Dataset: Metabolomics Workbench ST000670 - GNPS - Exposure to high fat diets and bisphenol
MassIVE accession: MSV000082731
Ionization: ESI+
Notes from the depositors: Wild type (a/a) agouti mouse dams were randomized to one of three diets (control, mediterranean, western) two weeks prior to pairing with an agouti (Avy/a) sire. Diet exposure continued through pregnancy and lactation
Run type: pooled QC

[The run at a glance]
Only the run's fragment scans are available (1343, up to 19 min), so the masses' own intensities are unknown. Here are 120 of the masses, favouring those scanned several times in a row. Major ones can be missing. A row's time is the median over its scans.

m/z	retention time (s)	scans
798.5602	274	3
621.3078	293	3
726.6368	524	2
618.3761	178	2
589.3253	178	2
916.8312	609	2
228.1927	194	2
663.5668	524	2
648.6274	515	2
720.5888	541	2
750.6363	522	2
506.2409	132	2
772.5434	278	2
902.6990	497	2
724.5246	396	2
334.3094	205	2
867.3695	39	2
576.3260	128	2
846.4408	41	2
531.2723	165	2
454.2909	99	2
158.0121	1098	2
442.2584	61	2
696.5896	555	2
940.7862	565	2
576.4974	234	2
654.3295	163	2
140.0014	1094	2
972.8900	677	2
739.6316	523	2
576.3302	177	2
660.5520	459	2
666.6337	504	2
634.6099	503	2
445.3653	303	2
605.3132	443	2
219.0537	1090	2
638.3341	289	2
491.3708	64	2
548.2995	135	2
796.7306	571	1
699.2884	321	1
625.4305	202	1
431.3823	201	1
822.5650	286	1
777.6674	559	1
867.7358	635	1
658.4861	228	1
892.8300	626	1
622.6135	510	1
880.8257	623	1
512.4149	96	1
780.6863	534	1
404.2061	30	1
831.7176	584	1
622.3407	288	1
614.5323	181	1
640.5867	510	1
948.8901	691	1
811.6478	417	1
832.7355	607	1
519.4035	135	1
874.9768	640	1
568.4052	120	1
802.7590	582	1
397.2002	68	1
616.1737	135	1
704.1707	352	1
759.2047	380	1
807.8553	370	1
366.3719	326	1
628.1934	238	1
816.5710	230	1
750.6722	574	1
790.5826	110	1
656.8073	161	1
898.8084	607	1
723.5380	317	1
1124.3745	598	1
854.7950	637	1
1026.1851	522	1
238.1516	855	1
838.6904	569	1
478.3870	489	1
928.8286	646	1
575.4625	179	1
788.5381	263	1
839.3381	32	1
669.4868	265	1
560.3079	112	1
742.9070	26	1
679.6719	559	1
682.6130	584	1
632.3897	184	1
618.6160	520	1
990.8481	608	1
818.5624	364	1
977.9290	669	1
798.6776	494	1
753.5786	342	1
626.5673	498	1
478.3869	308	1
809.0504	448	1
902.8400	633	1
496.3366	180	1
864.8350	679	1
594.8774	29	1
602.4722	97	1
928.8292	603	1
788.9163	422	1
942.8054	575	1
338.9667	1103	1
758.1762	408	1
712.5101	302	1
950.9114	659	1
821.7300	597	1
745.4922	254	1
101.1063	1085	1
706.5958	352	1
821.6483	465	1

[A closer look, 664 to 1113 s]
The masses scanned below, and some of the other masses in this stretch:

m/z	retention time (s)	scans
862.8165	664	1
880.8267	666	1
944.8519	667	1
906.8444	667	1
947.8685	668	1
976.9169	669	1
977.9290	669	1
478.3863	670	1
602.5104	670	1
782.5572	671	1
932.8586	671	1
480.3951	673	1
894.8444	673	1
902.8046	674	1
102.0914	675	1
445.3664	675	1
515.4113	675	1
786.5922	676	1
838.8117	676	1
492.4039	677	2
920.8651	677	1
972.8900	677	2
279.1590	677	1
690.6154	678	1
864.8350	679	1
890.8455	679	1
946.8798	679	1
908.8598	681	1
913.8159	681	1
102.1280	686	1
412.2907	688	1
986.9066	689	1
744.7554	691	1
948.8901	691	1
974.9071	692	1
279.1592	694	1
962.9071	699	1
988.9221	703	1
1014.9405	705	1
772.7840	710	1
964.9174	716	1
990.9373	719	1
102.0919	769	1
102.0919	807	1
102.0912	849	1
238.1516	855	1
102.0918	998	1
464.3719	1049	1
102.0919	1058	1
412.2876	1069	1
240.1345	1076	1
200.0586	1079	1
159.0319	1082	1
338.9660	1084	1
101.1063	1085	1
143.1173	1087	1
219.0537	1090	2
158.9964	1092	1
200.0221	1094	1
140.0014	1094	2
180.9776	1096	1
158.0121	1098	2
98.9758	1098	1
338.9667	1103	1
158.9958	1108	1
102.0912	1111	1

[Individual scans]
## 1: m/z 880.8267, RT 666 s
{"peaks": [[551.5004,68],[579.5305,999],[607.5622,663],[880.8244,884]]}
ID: Level 3: TG 52:0 | C55H106O6 | [M+NH4]+. Only the total of carbons and double bonds is known.
Peak formulas, by exact mass: 880.8244 C55H110NO6+ precursor; 607.5622 C39H75O4+; 579.5305 C37H71O4+; 551.5004 C35H67O4+

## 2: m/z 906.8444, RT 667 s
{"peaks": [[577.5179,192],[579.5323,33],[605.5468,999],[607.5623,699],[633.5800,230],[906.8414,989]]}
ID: [M+NH4]+ of TG 54:1, C57H108O6 (rule-based lipid annotation).
Peak formulas, by exact mass: 906.8414 C57H112NO6+ precursor; 633.5800 C41H77O4+; 607.5623 C39H75O4+; 605.5468 C39H73O4+; 577.5179 C37H69O4+

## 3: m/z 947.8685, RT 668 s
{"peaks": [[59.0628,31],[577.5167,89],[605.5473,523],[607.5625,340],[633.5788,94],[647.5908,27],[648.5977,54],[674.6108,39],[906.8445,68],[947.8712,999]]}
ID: Best ion formula, uncertain: C59H115N2O6+. Another ion of the same compound would help confirm this. Estimated probability 0.78.
Peak formulas, by exact mass: 947.8712 C59H115N2O6+ precursor; 906.8445 C57H112NO6+ (C2H3N lost); 674.6108 C43H80NO4+; 647.5908 C37H79N2O6+; 607.5625 C39H75O4+

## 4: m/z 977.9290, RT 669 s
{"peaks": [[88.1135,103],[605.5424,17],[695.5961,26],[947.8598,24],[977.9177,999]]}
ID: Best ion formula, uncertain: C62H122NO6+. The selected precursor is its M+1 isotope peak.

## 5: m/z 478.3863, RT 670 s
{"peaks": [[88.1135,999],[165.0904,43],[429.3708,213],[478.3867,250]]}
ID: Best ion formula, uncertain: C29H52NO4+. A better scan would help confirm this.

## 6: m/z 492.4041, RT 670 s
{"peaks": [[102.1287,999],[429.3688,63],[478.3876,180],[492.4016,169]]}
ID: Best ion formula, uncertain: C30H54NO4+. Estimated probability 0.50.
Peak formulas, by exact mass: 492.4016 C30H54NO4+ precursor; 478.3876 C29H52NO4+ (CH2 lost); 102.1287 C6H16N+

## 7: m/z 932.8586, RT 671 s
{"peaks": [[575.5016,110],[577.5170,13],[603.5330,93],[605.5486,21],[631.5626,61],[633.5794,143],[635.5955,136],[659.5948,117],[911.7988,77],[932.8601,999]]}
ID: triacylglycerol; TG 56:2; C59H110O6; [M+NH4]+. Sum composition; the individual chains are not resolved.
Peak formulas, by exact mass: 932.8601 C59H114NO6+ precursor; 659.5948 C43H79O4+; 635.5955 C41H79O4+; 633.5794 C41H77O4+; 631.5626 C41H75O4+; 605.5486 C39H73O4+; 603.5330 C39H71O4+; 577.5170 C37H69O4+; 575.5016 C37H67O4+

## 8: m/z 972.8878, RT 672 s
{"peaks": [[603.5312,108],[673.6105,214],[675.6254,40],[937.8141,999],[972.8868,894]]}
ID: [M+NH4]+ of TG 59:3, C62H114O6 (rule-based lipid annotation). Only the total of carbons and double bonds is known.
Peak formulas, by exact mass: 972.8868 C62H118NO6+ precursor; 675.6254 C44H83O4+; 673.6105 C44H81O4+; 603.5312 C39H71O4+

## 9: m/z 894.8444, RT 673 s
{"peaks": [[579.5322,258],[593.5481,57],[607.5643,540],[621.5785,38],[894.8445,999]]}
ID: [M+NH4]+ of TG 53:0, C56H108O6 (rule-based lipid annotation). Sum composition; the individual chains are not resolved.
Peak formulas, by exact mass: 894.8445 C56H112NO6+ precursor; 621.5785 C40H77O4+; 607.5643 C39H75O4+; 593.5481 C38H73O4+; 579.5322 C37H71O4+

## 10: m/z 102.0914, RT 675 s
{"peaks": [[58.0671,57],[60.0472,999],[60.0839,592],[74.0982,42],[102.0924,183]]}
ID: Best ion formula, uncertain: C5H12NO+.

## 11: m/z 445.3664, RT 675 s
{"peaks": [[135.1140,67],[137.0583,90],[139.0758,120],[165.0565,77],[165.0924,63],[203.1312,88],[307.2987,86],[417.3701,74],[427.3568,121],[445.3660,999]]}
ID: Best ion formula, uncertain: C29H49O3+.

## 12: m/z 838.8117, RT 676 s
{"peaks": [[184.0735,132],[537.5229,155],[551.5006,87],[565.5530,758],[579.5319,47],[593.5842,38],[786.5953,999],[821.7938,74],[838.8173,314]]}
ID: Composition C53H108NO5+; not identified further.

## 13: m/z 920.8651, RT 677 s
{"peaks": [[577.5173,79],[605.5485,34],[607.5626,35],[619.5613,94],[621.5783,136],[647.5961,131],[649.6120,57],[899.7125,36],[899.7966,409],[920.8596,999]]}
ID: Level 3: TG 55:1 | C58H110O6 | [M+NH4]+. Only the total of carbons and double bonds is known.
Peak formulas, by exact mass: 920.8596 C58H114NO6+ precursor; 649.6120 C42H81O4+; 647.5961 C42H79O4+; 621.5783 C40H77O4+; 607.5626 C39H75O4+; 605.5485 C39H73O4+; 577.5173 C37H69O4+

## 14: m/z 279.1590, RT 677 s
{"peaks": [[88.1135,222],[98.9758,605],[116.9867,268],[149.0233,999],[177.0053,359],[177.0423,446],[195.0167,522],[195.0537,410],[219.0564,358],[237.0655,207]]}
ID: C16H23O4+; most likely C16H22O4 as [M+H]+. No structure assigned. Some main peaks are unassigned, so the spectrum may be mixed.

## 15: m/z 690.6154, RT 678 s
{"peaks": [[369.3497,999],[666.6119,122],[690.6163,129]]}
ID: [M+NH4]+ of CE 20:4, C47H76O2 (rule-based lipid annotation). The chain is known only by its carbons and double bonds.
Peak formulas, by exact mass: 690.6163 C47H80NO2+ precursor; 369.3497 C27H45+

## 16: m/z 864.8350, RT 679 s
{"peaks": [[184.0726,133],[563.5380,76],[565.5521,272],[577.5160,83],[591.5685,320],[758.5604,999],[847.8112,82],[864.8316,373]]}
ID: Composition C55H110NO5+; not identified further.

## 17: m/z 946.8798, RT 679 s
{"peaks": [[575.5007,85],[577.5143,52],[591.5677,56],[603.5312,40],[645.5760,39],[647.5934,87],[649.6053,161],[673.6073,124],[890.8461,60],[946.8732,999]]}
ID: triacylglycerol; TG 57:2; C60H112O6; [M+NH4]+.
Peak formulas, by exact mass: 946.8732 C60H116NO6+ precursor; 647.5934 C42H79O4+; 603.5312 C39H71O4+; 591.5677 C39H75O3+; 575.5007 C37H67O4+

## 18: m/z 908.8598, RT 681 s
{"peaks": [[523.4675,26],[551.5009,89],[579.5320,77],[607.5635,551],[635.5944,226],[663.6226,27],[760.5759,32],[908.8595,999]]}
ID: triacylglycerol; TG 54:0; C57H110O6; [M+NH4]+. Only the total of carbons and double bonds is known.
Peak formulas, by exact mass: 908.8595 C57H114NO6+ precursor; 635.5944 C41H79O4+; 607.5635 C39H75O4+; 579.5320 C37H71O4+; 551.5009 C35H67O4+

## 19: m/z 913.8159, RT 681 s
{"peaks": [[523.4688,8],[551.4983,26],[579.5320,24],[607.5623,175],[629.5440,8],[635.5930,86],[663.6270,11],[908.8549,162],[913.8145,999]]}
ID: Elutes with scan 18, and the two masses fit one molecule, C57H110O6, as [M+NH4]+ there and [M+Na]+ here. That would make the ion C57H110NaO6+.
Peak formulas, by exact mass: 913.8145 C57H110NaO6+ precursor; 629.5440 C39H74NaO4+; 551.4983 C33H68NaO4+

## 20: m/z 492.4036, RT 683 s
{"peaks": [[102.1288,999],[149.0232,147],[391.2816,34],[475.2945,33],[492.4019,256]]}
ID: Best ion formula, uncertain: C30H54NO4+. A better scan would help confirm this.

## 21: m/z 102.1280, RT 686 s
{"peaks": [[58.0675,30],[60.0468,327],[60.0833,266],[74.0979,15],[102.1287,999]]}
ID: Best ion formula, uncertain: C6H16N+.

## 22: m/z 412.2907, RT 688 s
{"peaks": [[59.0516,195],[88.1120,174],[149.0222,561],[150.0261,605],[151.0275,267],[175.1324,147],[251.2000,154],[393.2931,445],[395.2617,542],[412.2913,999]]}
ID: By mass alone: 88.1120 C5H14N+. Formula: undetermined. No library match.

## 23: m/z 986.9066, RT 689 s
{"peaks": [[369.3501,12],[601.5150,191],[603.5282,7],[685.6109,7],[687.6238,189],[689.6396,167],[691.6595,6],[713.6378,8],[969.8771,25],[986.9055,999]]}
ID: triacylglycerol; TG 60:3; C63H116O6; [M+NH4]+. Only the total of carbons and double bonds is known.
Peak formulas, by exact mass: 986.9055 C63H120NO6+ precursor; 689.6396 C45H85O4+; 687.6238 C45H83O4+; 601.5150 C39H69O4+; 369.3501 C27H45+

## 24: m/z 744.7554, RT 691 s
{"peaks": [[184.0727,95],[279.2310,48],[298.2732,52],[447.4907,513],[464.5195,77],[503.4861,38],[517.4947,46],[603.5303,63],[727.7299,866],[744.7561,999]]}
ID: C50H98NO2+; most likely C50H94O2 as [M+NH4]+. No structure assigned. Estimated probability 0.81.
Peak formulas, by exact mass: 744.7561 C50H98NO2+ precursor; 727.7299 C50H95O2+ (NH3 lost); 517.4947 C35H65O2+; 464.5195 C32H66N+; 447.4907 C32H63+; 298.2732 C18H36NO2+; 279.2310 C18H31O2+
Chance of each structure for C50H94O2 [M+NH4]+: dotriacontyl (9Z,12Z,15Z)-octadeca-9,12,15-trienoate, CCC=CCC=CCC=CCCCCCCCC(=O)OCCCCCCCCCCCCCCCCCCCCCCCCCCCCCCCC 28%; CCC=CCC=CCC=CCCCCCCCC(=O)OCCCCCCCCCCCCCCCCCCCCCCCCCCCCC(C)CC 8%; CCC=CCC=CCC=CCCCCCCCC(=O)OCCCCCCCCCCCCCCCCCCCCCCCCCCCCCC(C)C 7%; something else 57%

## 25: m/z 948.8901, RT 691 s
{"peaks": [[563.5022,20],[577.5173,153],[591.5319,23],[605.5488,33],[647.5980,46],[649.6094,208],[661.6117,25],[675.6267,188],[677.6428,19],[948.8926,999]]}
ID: Level 3: TG 57:1 | C60H114O6 | [M+NH4]+. Only the total of carbons and double bonds is known.
Peak formulas, by exact mass: 948.8926 C60H118NO6+ precursor; 677.6428 C44H85O4+; 675.6267 C44H83O4+; 661.6117 C43H81O4+; 649.6094 C42H81O4+; 647.5980 C42H79O4+; 605.5488 C39H73O4+; 591.5319 C38H71O4+; 577.5173 C37H69O4+; 563.5022 C36H67O4+

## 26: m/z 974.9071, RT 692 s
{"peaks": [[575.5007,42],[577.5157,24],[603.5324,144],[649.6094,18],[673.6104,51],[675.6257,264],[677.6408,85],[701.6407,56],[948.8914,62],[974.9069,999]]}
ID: Composition C62H120NO6+; not identified further. Estimated probability 1.00. Likely class: Glycerolipids.
Peak formulas, by exact mass: 974.9069 C62H120NO6+ precursor; 948.8914 C60H118NO6+ (C2H2 lost); 701.6407 C46H85O4+; 677.6408 C44H85O4+; 675.6257 C44H83O4+; 673.6104 C44H81O4+; 649.6094 C42H81O4+; 603.5324 C39H71O4+; 577.5157 C37H69O4+; 575.5007 C37H67O4+

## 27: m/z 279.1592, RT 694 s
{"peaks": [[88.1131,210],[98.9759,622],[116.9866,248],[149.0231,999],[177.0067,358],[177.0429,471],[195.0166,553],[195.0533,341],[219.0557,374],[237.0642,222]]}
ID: C16H23O4+; most likely C16H22O4 as [M+H]+. No structure assigned. Some main peaks are unassigned, so the spectrum may be mixed.

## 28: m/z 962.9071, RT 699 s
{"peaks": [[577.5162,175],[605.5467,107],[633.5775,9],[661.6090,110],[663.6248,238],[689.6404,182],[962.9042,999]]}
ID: triacylglycerol; TG 58:1; C61H116O6; [M+NH4]+. Sum composition; the individual chains are not resolved.
Peak formulas, by exact mass: 962.9042 C61H120NO6+ precursor; 689.6404 C45H85O4+; 663.6248 C43H83O4+; 661.6090 C43H81O4+; 605.5467 C39H73O4+; 577.5162 C37H69O4+

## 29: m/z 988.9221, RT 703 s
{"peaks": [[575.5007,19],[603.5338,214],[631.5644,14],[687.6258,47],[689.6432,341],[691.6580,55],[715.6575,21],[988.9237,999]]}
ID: Lipid: TG 60:2 (C63H118O6, [M+NH4]+).
Peak formulas, by exact mass: 988.9237 C63H122NO6+ precursor; 715.6575 C47H87O4+; 691.6580 C45H87O4+; 689.6432 C45H85O4+; 687.6258 C45H83O4+; 631.5644 C41H75O4+; 603.5338 C39H71O4+; 575.5007 C37H67O4+

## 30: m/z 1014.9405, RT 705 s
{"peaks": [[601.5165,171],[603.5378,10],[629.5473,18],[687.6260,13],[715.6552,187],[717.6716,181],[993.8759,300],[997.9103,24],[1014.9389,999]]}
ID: Level 3: TG 62:3 | C65H120O6 | [M+NH4]+. Sum composition; the individual chains are not resolved.
Peak formulas, by exact mass: 1014.9389 C65H124NO6+ precursor; 997.9103 C65H121O6+ (NH3 lost); 717.6716 C47H89O4+; 715.6552 C47H87O4+; 687.6260 C45H83O4+; 629.5473 C41H73O4+; 601.5165 C39H69O4+

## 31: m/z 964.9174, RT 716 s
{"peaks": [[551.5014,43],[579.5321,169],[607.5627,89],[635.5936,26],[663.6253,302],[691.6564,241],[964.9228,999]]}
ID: Best ion formula, uncertain: C61H122NO6+.
Peak formulas, by exact mass: 964.9228 C61H122NO6+ precursor; 691.6564 C45H87O4+; 663.6253 C43H83O4+; 635.5936 C41H79O4+; 607.5627 C39H75O4+; 579.5321 C37H71O4+; 551.5014 C35H67O4+

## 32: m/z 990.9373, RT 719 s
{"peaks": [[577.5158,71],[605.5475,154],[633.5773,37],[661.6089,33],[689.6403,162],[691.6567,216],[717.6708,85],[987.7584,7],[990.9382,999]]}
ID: triacylglycerol; TG 60:1; C63H120O6; [M+NH4]+. Sum composition; the individual chains are not resolved.
Peak formulas, by exact mass: 990.9382 C63H124NO6+ precursor; 717.6708 C47H89O4+; 691.6567 C45H87O4+; 689.6403 C45H85O4+; 661.6089 C43H81O4+; 633.5773 C41H77O4+; 605.5475 C39H73O4+; 577.5158 C37H69O4+

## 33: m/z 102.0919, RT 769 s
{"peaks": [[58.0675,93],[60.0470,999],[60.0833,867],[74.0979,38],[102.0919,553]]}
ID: Best ion formula, uncertain: C5H12NO+.

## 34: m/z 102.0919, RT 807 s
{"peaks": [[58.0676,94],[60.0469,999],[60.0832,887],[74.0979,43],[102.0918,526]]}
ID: Best ion formula, uncertain: C5H12NO+.

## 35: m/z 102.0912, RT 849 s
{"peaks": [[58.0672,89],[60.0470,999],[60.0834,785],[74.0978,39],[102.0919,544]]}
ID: Best ion formula, uncertain: C5H12NO+.

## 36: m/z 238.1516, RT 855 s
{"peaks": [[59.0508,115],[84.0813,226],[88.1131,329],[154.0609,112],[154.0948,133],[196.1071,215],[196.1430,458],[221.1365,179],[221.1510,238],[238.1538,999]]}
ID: By mass alone: 84.0813 C5H10N+. Formula: undetermined. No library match.

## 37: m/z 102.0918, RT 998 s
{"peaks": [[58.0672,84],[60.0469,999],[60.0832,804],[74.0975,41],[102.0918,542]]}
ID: Best ion formula, uncertain: C5H12NO+.

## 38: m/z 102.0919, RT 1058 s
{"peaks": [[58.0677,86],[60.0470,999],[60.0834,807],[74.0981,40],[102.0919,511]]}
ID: Best ion formula, uncertain: C5H12NO+.

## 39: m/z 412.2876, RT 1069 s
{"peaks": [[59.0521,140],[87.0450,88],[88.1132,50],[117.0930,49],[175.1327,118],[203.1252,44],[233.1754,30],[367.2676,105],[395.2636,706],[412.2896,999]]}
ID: Neutral losses: NH3 to 395.2636, CH3NO to 367.2676. Candidate ion formulas, none certain: C19H42NO8+, score 0.65; C23H42NO3S+, score 0.27. Under C19H42NO8+: fragments: 395.2636 C19H39O8+, 367.2676 C18H39O7+, 233.1754 C12H25O4+, 175.1327 C9H19O3+, 87.0450 C4H7O2+. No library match.

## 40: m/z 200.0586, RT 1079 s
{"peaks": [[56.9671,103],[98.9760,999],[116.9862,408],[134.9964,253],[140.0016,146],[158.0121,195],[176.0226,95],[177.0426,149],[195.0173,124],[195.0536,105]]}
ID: Reads as calcium adduct ion (CaC7H14NO3+). Estimated probability 0.80.

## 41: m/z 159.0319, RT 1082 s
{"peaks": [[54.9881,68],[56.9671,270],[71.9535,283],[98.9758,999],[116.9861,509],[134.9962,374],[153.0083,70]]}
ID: Reads as inorganic or metal-containing ion. Estimated probability 0.80.

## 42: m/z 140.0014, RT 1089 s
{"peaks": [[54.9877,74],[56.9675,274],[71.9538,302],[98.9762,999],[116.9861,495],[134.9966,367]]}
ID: Reads as inorganic or metal-containing ion. Estimated probability 0.80.

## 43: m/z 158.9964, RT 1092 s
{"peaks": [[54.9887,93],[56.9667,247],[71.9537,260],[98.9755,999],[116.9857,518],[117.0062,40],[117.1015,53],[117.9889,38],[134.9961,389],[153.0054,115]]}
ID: Reads as inorganic or metal-containing ion. Estimated probability 0.80.

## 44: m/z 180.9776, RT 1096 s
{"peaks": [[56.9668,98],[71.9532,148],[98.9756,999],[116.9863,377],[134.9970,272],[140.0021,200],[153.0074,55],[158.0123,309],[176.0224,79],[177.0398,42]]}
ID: Reads as inorganic or metal-containing ion. Estimated probability 0.80.

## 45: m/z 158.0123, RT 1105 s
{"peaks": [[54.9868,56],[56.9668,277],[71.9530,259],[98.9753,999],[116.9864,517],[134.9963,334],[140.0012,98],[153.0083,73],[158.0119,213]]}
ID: Reads as calcium adduct ion (CaC4H8NO3+). Estimated probability 0.91.

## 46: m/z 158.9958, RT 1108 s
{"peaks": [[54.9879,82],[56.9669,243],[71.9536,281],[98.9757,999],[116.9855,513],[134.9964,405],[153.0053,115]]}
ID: Reads as inorganic or metal-containing ion. Estimated probability 0.80.

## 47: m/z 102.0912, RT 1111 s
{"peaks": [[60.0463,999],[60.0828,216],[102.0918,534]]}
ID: Best ion formula, uncertain: C5H12NO+.

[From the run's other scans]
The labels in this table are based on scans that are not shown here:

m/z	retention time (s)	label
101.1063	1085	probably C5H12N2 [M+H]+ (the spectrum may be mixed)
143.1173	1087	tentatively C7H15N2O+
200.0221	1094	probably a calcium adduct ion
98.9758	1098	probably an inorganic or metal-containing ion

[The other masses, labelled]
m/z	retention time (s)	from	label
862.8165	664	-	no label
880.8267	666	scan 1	TG 52:0, C55H106O6 [M+NH4]+
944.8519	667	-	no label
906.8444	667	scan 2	TG 54:1, C57H108O6 [M+NH4]+
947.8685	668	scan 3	tentatively C59H115N2O6+
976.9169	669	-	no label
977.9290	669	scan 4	perhaps an isotope peak of C62H122NO6+
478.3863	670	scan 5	tentatively C29H52NO4+
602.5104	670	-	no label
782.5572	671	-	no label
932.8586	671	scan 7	TG 56:2, C59H110O6 [M+NH4]+
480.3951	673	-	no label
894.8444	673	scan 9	TG 53:0, C56H108O6 [M+NH4]+
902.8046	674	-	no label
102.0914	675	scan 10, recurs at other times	tentatively C5H12NO+ (perhaps background, or a peak's tail)
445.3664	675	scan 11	tentatively C29H49O3+
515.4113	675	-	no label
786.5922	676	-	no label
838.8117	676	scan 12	probably C53H108NO5+
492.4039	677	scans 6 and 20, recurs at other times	tentatively C30H54NO4+ (perhaps background, or a peak's tail)
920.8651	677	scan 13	TG 55:1, C58H110O6 [M+NH4]+
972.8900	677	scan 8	TG 59:3, C62H114O6 [M+NH4]+
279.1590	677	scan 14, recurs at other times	probably C16H22O4 [M+H]+ (the spectrum may be mixed) (perhaps background, or a peak's tail)
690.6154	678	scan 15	CE 20:4, C47H76O2 [M+NH4]+
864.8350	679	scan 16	probably C55H110NO5+
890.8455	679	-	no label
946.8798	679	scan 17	TG 57:2, C60H112O6 [M+NH4]+
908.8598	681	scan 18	TG 54:0, C57H110O6 [M+NH4]+
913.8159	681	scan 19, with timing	probably [M+Na]+ of the molecule that gives 908.8598 (TG 54:0)
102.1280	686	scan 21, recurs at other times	tentatively C6H16N+ (perhaps background, or a peak's tail)
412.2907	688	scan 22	no label
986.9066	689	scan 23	TG 60:3, C63H116O6 [M+NH4]+
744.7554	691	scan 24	probably C50H94O2 [M+NH4]+
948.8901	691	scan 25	TG 57:1, C60H114O6 [M+NH4]+
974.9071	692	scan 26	C62H120NO6+
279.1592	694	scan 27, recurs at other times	probably C16H22O4 [M+H]+ (the spectrum may be mixed) (perhaps background, or a peak's tail)
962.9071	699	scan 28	TG 58:1, C61H116O6 [M+NH4]+
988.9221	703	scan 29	TG 60:2, C63H118O6 [M+NH4]+
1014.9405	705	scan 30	TG 62:3, C65H120O6 [M+NH4]+
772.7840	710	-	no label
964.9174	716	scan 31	tentatively C61H122NO6+
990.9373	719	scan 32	TG 60:1, C63H120O6 [M+NH4]+
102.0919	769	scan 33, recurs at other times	tentatively C5H12NO+ (perhaps background, or a peak's tail)
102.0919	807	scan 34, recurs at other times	tentatively C5H12NO+ (perhaps background, or a peak's tail)
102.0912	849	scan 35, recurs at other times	tentatively C5H12NO+ (perhaps background, or a peak's tail)
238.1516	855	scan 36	no label
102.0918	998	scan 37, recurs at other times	tentatively C5H12NO+ (perhaps background, or a peak's tail)
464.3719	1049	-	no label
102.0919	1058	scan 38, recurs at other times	tentatively C5H12NO+ (perhaps background, or a peak's tail)
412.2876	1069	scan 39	no label
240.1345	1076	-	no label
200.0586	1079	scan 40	probably a calcium adduct ion
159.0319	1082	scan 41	probably an inorganic or metal-containing ion
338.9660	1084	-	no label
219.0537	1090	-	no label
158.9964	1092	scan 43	probably an inorganic or metal-containing ion
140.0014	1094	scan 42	probably an inorganic or metal-containing ion
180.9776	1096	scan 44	probably an inorganic or metal-containing ion
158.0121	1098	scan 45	probably a calcium adduct ion
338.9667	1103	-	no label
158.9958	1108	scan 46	probably an inorganic or metal-containing ion
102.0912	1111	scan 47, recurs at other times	tentatively C5H12NO+ (perhaps background, or a peak's tail)

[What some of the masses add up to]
- At 681 s, 2 masses probably come from one molecule, TG 54:0 (C57H110O6): 908.8598 [M+NH4]+ and 913.8159 [M+Na]+.